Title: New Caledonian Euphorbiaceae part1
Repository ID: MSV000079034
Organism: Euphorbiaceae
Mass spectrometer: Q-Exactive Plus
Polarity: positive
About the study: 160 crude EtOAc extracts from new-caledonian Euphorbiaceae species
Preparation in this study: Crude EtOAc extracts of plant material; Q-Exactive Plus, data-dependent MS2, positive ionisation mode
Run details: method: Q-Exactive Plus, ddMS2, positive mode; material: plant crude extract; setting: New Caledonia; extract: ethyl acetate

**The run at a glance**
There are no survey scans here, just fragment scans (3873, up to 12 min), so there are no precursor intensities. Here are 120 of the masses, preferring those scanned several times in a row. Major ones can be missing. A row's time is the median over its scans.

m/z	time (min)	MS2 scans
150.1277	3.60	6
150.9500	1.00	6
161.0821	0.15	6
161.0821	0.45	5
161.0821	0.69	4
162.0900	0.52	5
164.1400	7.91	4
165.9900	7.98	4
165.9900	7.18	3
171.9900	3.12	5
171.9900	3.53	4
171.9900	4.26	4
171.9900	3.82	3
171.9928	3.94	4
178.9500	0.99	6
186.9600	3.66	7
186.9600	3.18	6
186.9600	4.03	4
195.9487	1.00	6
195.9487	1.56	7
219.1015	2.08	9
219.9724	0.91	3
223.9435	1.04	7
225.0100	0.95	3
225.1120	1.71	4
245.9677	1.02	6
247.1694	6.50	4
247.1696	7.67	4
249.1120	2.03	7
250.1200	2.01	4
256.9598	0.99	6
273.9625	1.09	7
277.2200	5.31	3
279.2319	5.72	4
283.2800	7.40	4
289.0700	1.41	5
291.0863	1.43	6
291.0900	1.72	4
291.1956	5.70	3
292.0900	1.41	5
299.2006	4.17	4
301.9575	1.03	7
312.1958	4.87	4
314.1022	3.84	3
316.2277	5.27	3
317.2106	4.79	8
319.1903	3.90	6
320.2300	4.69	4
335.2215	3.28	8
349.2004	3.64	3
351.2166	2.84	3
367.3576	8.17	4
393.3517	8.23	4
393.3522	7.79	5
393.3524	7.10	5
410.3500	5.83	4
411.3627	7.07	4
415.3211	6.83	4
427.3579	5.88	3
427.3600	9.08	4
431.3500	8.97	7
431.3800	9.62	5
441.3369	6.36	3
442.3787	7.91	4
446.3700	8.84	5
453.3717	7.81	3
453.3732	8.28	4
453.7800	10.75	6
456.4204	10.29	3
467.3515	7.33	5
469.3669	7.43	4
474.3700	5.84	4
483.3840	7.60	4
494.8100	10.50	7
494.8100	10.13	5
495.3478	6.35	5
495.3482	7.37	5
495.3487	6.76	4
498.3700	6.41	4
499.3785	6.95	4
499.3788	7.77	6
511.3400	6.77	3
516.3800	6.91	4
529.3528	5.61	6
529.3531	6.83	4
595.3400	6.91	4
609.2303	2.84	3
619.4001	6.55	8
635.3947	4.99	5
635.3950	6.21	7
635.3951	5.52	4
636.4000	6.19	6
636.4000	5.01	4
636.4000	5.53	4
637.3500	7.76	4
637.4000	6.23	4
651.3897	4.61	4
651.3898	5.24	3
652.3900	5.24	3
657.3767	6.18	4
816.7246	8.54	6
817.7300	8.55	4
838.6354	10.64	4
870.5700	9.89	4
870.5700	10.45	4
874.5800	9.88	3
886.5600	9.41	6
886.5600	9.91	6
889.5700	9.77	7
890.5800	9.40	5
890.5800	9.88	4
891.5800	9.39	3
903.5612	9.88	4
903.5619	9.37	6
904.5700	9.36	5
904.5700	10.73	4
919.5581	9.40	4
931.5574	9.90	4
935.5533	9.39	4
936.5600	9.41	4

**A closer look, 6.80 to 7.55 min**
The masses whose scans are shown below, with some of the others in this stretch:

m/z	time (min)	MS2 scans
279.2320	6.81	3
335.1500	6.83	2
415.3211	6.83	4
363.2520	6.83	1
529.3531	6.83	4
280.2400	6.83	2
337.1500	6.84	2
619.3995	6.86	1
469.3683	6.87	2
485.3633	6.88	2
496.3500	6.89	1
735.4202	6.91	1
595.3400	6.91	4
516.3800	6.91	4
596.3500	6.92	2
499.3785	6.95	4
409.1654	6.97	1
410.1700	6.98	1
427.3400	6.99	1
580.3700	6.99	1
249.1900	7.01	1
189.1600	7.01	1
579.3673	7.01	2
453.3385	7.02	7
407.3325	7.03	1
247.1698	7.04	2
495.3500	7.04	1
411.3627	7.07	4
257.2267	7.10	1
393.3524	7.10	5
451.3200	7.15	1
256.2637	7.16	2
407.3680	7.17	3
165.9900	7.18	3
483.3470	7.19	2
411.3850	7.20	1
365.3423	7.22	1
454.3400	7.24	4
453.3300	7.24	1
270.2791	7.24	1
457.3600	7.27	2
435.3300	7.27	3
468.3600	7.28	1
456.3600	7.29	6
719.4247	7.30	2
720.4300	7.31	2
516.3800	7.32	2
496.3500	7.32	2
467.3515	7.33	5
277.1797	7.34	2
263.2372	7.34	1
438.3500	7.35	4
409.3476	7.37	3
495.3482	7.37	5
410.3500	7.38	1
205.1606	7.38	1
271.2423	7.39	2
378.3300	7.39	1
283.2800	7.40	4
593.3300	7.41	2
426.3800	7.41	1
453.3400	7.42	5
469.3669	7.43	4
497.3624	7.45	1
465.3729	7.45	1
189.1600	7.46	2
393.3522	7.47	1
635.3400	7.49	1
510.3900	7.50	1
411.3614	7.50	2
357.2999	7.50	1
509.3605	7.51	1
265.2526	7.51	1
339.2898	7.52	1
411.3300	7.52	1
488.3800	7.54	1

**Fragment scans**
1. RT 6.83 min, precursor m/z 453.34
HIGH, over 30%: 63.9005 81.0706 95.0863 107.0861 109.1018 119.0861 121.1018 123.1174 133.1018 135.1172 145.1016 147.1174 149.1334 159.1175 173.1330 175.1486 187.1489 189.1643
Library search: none. No formula scored well. Small ions: 173.1330 C13H17+, 159.1175 C12H15+, 123.1174 C9H15+, 119.0861 C9H11+, 109.1018 C8H13+, 107.0861 C8H11+, 95.0863 C7H11+, 81.0706 C6H9+.

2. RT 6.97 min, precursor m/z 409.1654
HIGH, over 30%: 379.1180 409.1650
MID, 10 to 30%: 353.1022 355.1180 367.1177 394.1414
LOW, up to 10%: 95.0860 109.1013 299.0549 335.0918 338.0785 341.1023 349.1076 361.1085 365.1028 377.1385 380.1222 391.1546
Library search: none. No formula scored well. Small ions: 109.1013 C8H13+, 95.0860 C7H11+.

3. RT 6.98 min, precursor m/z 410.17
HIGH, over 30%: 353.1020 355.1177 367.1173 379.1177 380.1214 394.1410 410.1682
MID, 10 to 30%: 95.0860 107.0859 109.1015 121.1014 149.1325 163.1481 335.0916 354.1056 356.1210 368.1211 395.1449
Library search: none. No formula scored well. Small ions: 163.1481 C12H19+, 149.1325 C11H17+, 109.1015 C8H13+, 107.0859 C8H11+, 95.0860 C7H11+.

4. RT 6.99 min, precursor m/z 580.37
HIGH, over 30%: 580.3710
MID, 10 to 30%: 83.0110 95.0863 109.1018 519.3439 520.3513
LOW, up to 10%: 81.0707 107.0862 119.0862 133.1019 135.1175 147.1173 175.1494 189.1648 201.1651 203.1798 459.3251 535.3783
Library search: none. No formula scored well. Small ions: 119.0862 C9H11+, 109.1018 C8H13+, 107.0862 C8H11+.

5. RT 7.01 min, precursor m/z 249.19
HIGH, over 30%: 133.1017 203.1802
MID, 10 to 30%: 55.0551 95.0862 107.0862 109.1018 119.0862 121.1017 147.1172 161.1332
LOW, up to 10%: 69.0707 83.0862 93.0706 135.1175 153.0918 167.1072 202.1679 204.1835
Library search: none. No formula scored well.

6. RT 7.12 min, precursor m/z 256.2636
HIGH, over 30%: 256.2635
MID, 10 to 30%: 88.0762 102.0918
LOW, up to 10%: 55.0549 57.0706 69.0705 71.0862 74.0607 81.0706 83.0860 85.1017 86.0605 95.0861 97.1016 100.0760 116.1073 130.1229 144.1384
[M+H]+, C16H33NO, CCCCCCCCCCCCCCCC(N)=O, Palmitamide [level 2] Chain isomers are possible. Compound class: Fatty Acyls.
Peaks:
  256.2635 precursor
  144.1384 C8H18NO+
  130.1229 C7H16NO+
  116.1073 C6H14NO+
  102.0918 C5H12NO+
  100.0760 C5H10NO+
  97.1016 C7H13+
  95.0861 C7H11+
  88.0762 C4H10NO+
  86.0605 C4H8NO+
  85.1017 C6H13+
  83.0860 C6H11+
  81.0706 C6H9+
  74.0607 C3H8NO+
  71.0862 C5H11+
  69.0705 C5H9+
  57.0706 C4H9+
  55.0549 C4H7+

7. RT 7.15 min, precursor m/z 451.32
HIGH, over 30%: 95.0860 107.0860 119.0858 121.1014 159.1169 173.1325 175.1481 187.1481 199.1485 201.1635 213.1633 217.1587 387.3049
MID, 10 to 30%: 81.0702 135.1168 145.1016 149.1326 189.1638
C30H42O3, [M+H]+: Dysolenticin B or an isomer (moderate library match). CC(C)=CC1C=C(C2CCC3(C)C4=CCC5C(C)(C)C(=O)CCC5(C)C4CCC23C)C(=O)O1. Compound class: Lipids and lipid-like molecules / Prenol lipids.
Peaks:
  387.3049 C29H39+ (loss of CH2O2 + H2O)
  217.1587 C15H21O+
  213.1633 C16H21+
  201.1635 C15H21+
  199.1485 C15H19+
  189.1638 C14H21+
  187.1481 C14H19+
  175.1481 C13H19+
  173.1325 C13H17+
  159.1169 C12H15+
  149.1326 C11H17+
  119.0858 C9H11+
  107.0860 C8H11+

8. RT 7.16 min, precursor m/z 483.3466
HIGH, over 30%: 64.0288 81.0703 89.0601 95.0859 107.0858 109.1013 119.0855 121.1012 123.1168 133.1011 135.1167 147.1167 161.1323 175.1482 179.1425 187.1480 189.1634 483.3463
C31H46O4, [M+H]+: COC(=O)C1(C)CCC2(C)CCC3(C)C(=CC(=O)C4C5(C)CCC(=O)C(C)(C)C5CCC43C)C2C1 or an isomer (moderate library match). Ambiguous: COC(=O)C1(C)CCC2(C)CCC3(C)C(=C2C1)CC(=O)C1C2(C)CCC(=O)C(C)(C)C2CCC13C fits too. Compound class: Prenol lipids.
Peaks:
  483.3463 precursor
  189.1634 C14H21+
  187.1480 C14H19+
  175.1482 C13H19+
  161.1323 C12H17+
  123.1168 C9H15+
  119.0855 C9H11+
  109.1013 C8H13+
  107.0858 C8H11+
  95.0859 C7H11+
  81.0703 C6H9+

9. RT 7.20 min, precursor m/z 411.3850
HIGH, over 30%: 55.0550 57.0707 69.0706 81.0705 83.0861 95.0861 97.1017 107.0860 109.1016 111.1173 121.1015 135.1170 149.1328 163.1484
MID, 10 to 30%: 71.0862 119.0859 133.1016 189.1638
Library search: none. No formula scored well. Small ions: 163.1484 C12H19+, 149.1328 C11H17+, 119.0859 C9H11+, 111.1173 C8H15+, 109.1016 C8H13+, 107.0860 C8H11+, 97.1017 C7H13+, 95.0861 C7H11+, 83.0861 C6H11+, 81.0705 C6H9+, 71.0862 C5H11+, 69.0706 C5H9+.

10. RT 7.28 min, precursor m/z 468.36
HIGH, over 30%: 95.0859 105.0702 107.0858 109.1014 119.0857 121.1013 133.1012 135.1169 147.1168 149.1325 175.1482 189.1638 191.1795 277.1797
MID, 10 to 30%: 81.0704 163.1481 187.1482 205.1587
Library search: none. No formula scored well. Small ions: 163.1481 C12H19+, 149.1325 C11H17+, 119.0857 C9H11+, 109.1014 C8H13+, 107.0858 C8H11+, 105.0702 C8H9+, 95.0859 C7H11+, 81.0704 C6H9+.

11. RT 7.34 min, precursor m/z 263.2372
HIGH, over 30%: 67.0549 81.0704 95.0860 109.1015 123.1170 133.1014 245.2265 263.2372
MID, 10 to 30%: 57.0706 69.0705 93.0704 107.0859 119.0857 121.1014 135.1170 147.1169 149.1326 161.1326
[M+H]+ of 2,4,6-Tri-tert-butylphenol (C18H30O); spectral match. CC(C)(C)c1cc(C(C)(C)C)c(O)c(C(C)(C)C)c1. Compound class: Benzenoids > Benzene and substituted derivatives.
Peaks:
  263.2372 precursor
  245.2265 C18H29+ (loss of H2O)
  161.1326 C12H17+
  149.1326 C11H17+
  123.1170 C9H15+
  119.0857 C9H11+
  109.1015 C8H13+
  107.0859 C8H11+
  95.0860 C7H11+
  93.0704 C7H9+
  81.0704 C6H9+
  69.0705 C5H9+
  67.0549 C5H7+
  57.0706 C4H9+

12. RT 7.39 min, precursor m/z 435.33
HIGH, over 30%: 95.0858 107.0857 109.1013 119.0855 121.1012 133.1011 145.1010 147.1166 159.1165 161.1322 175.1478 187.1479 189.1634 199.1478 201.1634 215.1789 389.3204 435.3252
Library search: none. No formula scored well. Small ions: 161.1322 C12H17+, 159.1165 C12H15+, 119.0855 C9H11+, 109.1013 C8H13+, 107.0857 C8H11+, 95.0858 C7H11+.

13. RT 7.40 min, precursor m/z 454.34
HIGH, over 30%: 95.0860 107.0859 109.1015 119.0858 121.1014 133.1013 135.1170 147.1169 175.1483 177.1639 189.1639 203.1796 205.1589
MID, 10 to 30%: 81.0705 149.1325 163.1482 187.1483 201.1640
Ion formula probably C30H45O3+. The selected precursor is its M+1 isotope peak.

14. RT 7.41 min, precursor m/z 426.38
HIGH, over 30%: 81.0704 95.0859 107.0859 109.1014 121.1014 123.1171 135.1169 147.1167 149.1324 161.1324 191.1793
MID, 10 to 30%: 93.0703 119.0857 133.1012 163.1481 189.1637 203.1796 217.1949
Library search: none. No formula scored well. Small ions: 163.1481 C12H19+, 161.1324 C12H17+, 149.1324 C11H17+, 123.1171 C9H15+, 119.0857 C9H11+, 109.1014 C8H13+, 107.0859 C8H11+, 95.0859 C7H11+, 93.0703 C7H9+, 81.0704 C6H9+.

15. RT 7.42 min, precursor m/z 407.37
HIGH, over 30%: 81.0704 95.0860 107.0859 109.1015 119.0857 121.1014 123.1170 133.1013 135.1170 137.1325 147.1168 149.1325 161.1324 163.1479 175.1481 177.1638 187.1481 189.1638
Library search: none. No formula scored well. Small ions: 163.1479 C12H19+, 161.1324 C12H17+, 149.1325 C11H17+, 137.1325 C10H17+, 123.1170 C9H15+, 119.0857 C9H11+, 109.1015 C8H13+, 107.0859 C8H11+, 95.0860 C7H11+, 81.0704 C6H9+.

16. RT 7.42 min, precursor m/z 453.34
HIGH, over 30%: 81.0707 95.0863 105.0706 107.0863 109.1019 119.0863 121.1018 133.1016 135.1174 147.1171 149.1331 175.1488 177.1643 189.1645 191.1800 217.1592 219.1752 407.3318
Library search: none. No formula scored well. Small ions: 149.1331 C11H17+, 119.0863 C9H11+, 109.1019 C8H13+, 107.0863 C8H11+, 105.0706 C8H9+, 95.0863 C7H11+.

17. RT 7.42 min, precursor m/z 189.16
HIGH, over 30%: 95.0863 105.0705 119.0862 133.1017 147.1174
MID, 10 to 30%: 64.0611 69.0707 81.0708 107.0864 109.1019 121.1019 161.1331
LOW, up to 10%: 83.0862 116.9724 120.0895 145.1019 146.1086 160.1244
Possibly a dimer of the ion at 95.0863. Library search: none. No formula scored well. Small ions: 83.0862 C6H11+.

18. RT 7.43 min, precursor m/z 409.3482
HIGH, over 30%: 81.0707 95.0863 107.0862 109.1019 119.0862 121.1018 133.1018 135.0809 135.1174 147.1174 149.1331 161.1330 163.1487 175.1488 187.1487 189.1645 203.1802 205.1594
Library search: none. No formula scored well. Small ions: 163.1487 C12H19+, 161.1330 C12H17+, 149.1331 C11H17+, 135.0809 C9H11O+, 119.0862 C9H11+, 109.1019 C8H13+, 107.0862 C8H11+, 95.0863 C7H11+.

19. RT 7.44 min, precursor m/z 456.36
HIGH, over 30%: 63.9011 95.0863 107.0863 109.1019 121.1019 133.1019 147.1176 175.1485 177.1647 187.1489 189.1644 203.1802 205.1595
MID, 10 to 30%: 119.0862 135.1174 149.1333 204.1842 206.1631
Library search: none. No formula scored well. Small ions: 149.1333 C11H17+, 119.0862 C9H11+, 109.1019 C8H13+, 107.0863 C8H11+, 95.0863 C7H11+.

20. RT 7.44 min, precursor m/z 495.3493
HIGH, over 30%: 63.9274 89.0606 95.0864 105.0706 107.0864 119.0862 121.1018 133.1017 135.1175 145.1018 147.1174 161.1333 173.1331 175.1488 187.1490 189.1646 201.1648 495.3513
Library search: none. No formula scored well. Small ions: 173.1331 C13H17+, 161.1333 C12H17+, 119.0862 C9H11+, 105.0706 C8H9+.

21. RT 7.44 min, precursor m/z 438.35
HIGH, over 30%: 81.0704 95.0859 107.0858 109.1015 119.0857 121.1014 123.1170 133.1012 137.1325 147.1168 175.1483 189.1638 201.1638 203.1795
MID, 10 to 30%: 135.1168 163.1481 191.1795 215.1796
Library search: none. No formula scored well. Small ions: 163.1481 C12H19+, 137.1325 C10H17+, 123.1170 C9H15+, 119.0857 C9H11+, 109.1015 C8H13+, 107.0858 C8H11+, 95.0859 C7H11+, 81.0704 C6H9+.

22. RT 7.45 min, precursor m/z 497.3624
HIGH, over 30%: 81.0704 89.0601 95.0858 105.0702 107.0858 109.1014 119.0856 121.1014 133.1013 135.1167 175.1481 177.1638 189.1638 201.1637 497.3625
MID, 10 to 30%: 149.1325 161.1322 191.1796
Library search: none. No formula scored well. Small ions: 161.1322 C12H17+, 149.1325 C11H17+, 119.0856 C9H11+, 109.1014 C8H13+, 107.0858 C8H11+, 105.0702 C8H9+, 95.0858 C7H11+, 89.0601 C4H9O2+, 81.0704 C6H9+. Often a marker: 89.0601 (polyethylene glycol unit); isomers are possible.

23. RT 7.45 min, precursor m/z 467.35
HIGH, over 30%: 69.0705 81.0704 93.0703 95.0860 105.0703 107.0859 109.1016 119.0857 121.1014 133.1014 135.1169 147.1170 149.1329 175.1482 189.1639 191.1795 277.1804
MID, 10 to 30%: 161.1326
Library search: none. No formula scored well. Small ions: 161.1326 C12H17+, 149.1329 C11H17+, 119.0857 C9H11+, 109.1016 C8H13+, 107.0859 C8H11+, 105.0703 C8H9+, 95.0860 C7H11+, 93.0703 C7H9+, 81.0704 C6H9+, 69.0705 C5H9+.

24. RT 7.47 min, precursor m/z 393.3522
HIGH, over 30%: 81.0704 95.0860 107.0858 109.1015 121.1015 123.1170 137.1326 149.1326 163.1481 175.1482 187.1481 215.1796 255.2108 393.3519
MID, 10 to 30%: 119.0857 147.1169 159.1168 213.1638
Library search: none. No formula scored well. Small ions: 163.1481 C12H19+, 159.1168 C12H15+, 149.1326 C11H17+, 137.1326 C10H17+, 123.1170 C9H15+, 119.0857 C9H11+, 109.1015 C8H13+, 107.0858 C8H11+, 95.0860 C7H11+, 81.0704 C6H9+.

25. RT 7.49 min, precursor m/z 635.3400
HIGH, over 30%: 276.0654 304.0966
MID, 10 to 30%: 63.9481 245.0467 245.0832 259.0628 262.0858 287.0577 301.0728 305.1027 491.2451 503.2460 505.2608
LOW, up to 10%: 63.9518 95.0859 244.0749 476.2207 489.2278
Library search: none. No formula scored well. Small ions: 95.0859 C7H11+.

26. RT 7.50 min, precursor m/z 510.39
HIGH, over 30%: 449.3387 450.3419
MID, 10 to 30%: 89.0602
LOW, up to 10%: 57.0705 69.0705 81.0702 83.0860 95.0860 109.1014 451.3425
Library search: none. No formula scored well. Small ions: 95.0860 C7H11+, 89.0602 C4H9O2+, 57.0705 C4H9+.

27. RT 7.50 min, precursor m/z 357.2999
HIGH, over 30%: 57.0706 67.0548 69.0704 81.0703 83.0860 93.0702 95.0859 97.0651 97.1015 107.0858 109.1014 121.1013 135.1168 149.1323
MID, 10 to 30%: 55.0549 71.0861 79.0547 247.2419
[M+H]+ of MG 18:1, C21H40O4; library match, given at the level the spectrum supports. Belongs to monoacylglycerol.
Peaks:
  247.2419 C18H31+
  149.1323 C11H17+
  109.1014 C8H13+
  107.0858 C8H11+
  97.1015 C7H13+
  97.0651 C6H9O+
  95.0859 C7H11+
  93.0702 C7H9+
  83.0860 C6H11+
  81.0703 C6H9+
  79.0547 C6H7+
  71.0861 C5H11+
  69.0704 C5H9+
  67.0548 C5H7+
  57.0706 C4H9+
  55.0549 C4H7+

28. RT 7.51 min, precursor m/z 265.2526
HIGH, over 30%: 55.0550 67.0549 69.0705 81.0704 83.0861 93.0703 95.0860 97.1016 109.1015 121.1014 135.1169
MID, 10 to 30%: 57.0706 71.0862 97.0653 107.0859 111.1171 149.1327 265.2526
FA 18:1, C18H34O2, [M+H-H2O]+ (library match). Class: fatty acid.
Peaks:
  265.2526 precursor
  149.1327 C11H17+
  111.1171 C8H15+
  109.1015 C8H13+
  107.0859 C8H11+
  97.1016 C7H13+
  97.0653 C6H9O+
  95.0860 C7H11+
  93.0703 C7H9+
  83.0861 C6H11+
  81.0704 C6H9+
  71.0862 C5H11+
  69.0705 C5H9+
  67.0549 C5H7+
  57.0706 C4H9+
  55.0550 C4H7+

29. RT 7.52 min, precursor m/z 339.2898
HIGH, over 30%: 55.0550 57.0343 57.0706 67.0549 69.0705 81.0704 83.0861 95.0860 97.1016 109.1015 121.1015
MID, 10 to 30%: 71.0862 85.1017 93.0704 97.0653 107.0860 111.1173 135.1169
Comes out with scan 27, and the two masses fit one molecule, C21H40O4, as [M+H]+ there and [M+H-H2O]+ here. Lipid MG 18:1 (C21H40O4, [M+H-H2O]+), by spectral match. (monoacylglycerol).
Peaks:
  111.1173 C8H15+
  109.1015 C8H13+
  107.0860 C8H11+
  97.1016 C7H13+
  97.0653 C6H9O+
  95.0860 C7H11+
  93.0704 C7H9+
  85.1017 C6H13+
  83.0861 C6H11+
  81.0704 C6H9+
  71.0862 C5H11+
  69.0705 C5H9+
  67.0549 C5H7+
  57.0706 C4H9+
  57.0343 C3H5O+
  55.0550 C4H7+

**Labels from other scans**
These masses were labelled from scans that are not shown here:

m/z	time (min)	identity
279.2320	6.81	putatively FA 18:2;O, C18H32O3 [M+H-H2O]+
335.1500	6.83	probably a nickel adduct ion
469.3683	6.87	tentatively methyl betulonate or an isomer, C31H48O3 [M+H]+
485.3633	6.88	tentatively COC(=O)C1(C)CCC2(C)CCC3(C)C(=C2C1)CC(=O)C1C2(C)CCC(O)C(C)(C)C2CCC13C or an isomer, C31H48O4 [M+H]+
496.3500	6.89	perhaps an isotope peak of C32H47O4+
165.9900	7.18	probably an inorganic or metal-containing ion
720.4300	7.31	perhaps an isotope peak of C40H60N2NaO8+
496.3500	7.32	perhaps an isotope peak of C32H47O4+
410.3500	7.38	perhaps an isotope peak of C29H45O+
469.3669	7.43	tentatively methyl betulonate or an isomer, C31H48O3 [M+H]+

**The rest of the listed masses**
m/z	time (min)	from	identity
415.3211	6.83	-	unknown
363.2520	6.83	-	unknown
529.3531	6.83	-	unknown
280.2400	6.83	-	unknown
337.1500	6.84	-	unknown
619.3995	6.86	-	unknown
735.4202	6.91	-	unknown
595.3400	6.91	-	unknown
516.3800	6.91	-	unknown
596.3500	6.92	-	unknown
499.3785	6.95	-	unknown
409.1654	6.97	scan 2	unknown
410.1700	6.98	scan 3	unknown
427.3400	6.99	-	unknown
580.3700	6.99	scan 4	unknown
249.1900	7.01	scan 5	unknown
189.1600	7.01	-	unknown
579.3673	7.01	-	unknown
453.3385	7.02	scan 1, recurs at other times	unknown (perhaps background, or a peak's tail)
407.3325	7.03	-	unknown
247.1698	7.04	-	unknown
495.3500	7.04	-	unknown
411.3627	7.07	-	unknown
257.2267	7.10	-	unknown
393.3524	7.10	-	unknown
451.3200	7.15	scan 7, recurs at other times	tentatively Dysolenticin B or an isomer, C30H42O3 [M+H]+ (perhaps background, or a peak's tail)
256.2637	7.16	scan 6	putatively Palmitamide or an isomer, C16H33NO [M+H]+, usually a lab contaminant
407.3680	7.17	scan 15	unknown
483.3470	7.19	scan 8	tentatively COC(=O)C1(C)CCC2(C)CCC3(C)C(=CC(=O)C4C5(C)CCC(=O)C(C)(C)C5CCC43C)C2C1 or an isomer, C31H46O4 [M+H]+
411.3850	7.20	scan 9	unknown
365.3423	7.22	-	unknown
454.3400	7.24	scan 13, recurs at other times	perhaps an isotope peak of C30H45O3+ (perhaps background, or a peak's tail)
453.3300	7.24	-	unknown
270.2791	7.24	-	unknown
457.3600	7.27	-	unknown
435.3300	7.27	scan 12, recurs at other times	unknown (perhaps background, or a peak's tail)
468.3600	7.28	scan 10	unknown
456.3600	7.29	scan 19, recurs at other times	unknown (perhaps background, or a peak's tail)
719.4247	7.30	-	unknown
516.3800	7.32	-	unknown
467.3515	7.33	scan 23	unknown
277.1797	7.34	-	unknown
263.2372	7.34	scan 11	putatively 2,4,6-Tri-tert-butylphenol, C18H30O [M+H]+, usually a lab contaminant
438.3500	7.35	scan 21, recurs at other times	unknown (perhaps background, or a peak's tail)
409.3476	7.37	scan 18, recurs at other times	unknown (perhaps background, or a peak's tail)
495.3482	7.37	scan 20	unknown
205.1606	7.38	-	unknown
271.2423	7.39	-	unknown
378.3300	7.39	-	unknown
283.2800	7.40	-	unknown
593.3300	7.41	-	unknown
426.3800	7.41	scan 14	unknown
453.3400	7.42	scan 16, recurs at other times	unknown (perhaps background, or a peak's tail)
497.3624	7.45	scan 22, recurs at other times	unknown (perhaps background, or a peak's tail)
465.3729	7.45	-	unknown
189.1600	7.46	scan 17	unknown
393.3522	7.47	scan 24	unknown
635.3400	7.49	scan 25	unknown
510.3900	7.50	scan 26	unknown
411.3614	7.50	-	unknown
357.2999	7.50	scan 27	putatively MG 18:1, C21H40O4 [M+H]+
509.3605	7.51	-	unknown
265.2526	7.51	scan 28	putatively FA 18:1, C18H34O2 [M+H-H2O]+
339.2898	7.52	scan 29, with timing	probably [M+H-H2O]+ of the molecule that gives 357.2999 (putatively MG 18:1)
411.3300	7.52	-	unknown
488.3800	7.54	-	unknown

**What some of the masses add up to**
- At 7.50 min, 2 masses probably come from one molecule, putatively MG 18:1 (C21H40O4): 357.2999 [M+H]+ and 339.2898 [M+H-H2O]+.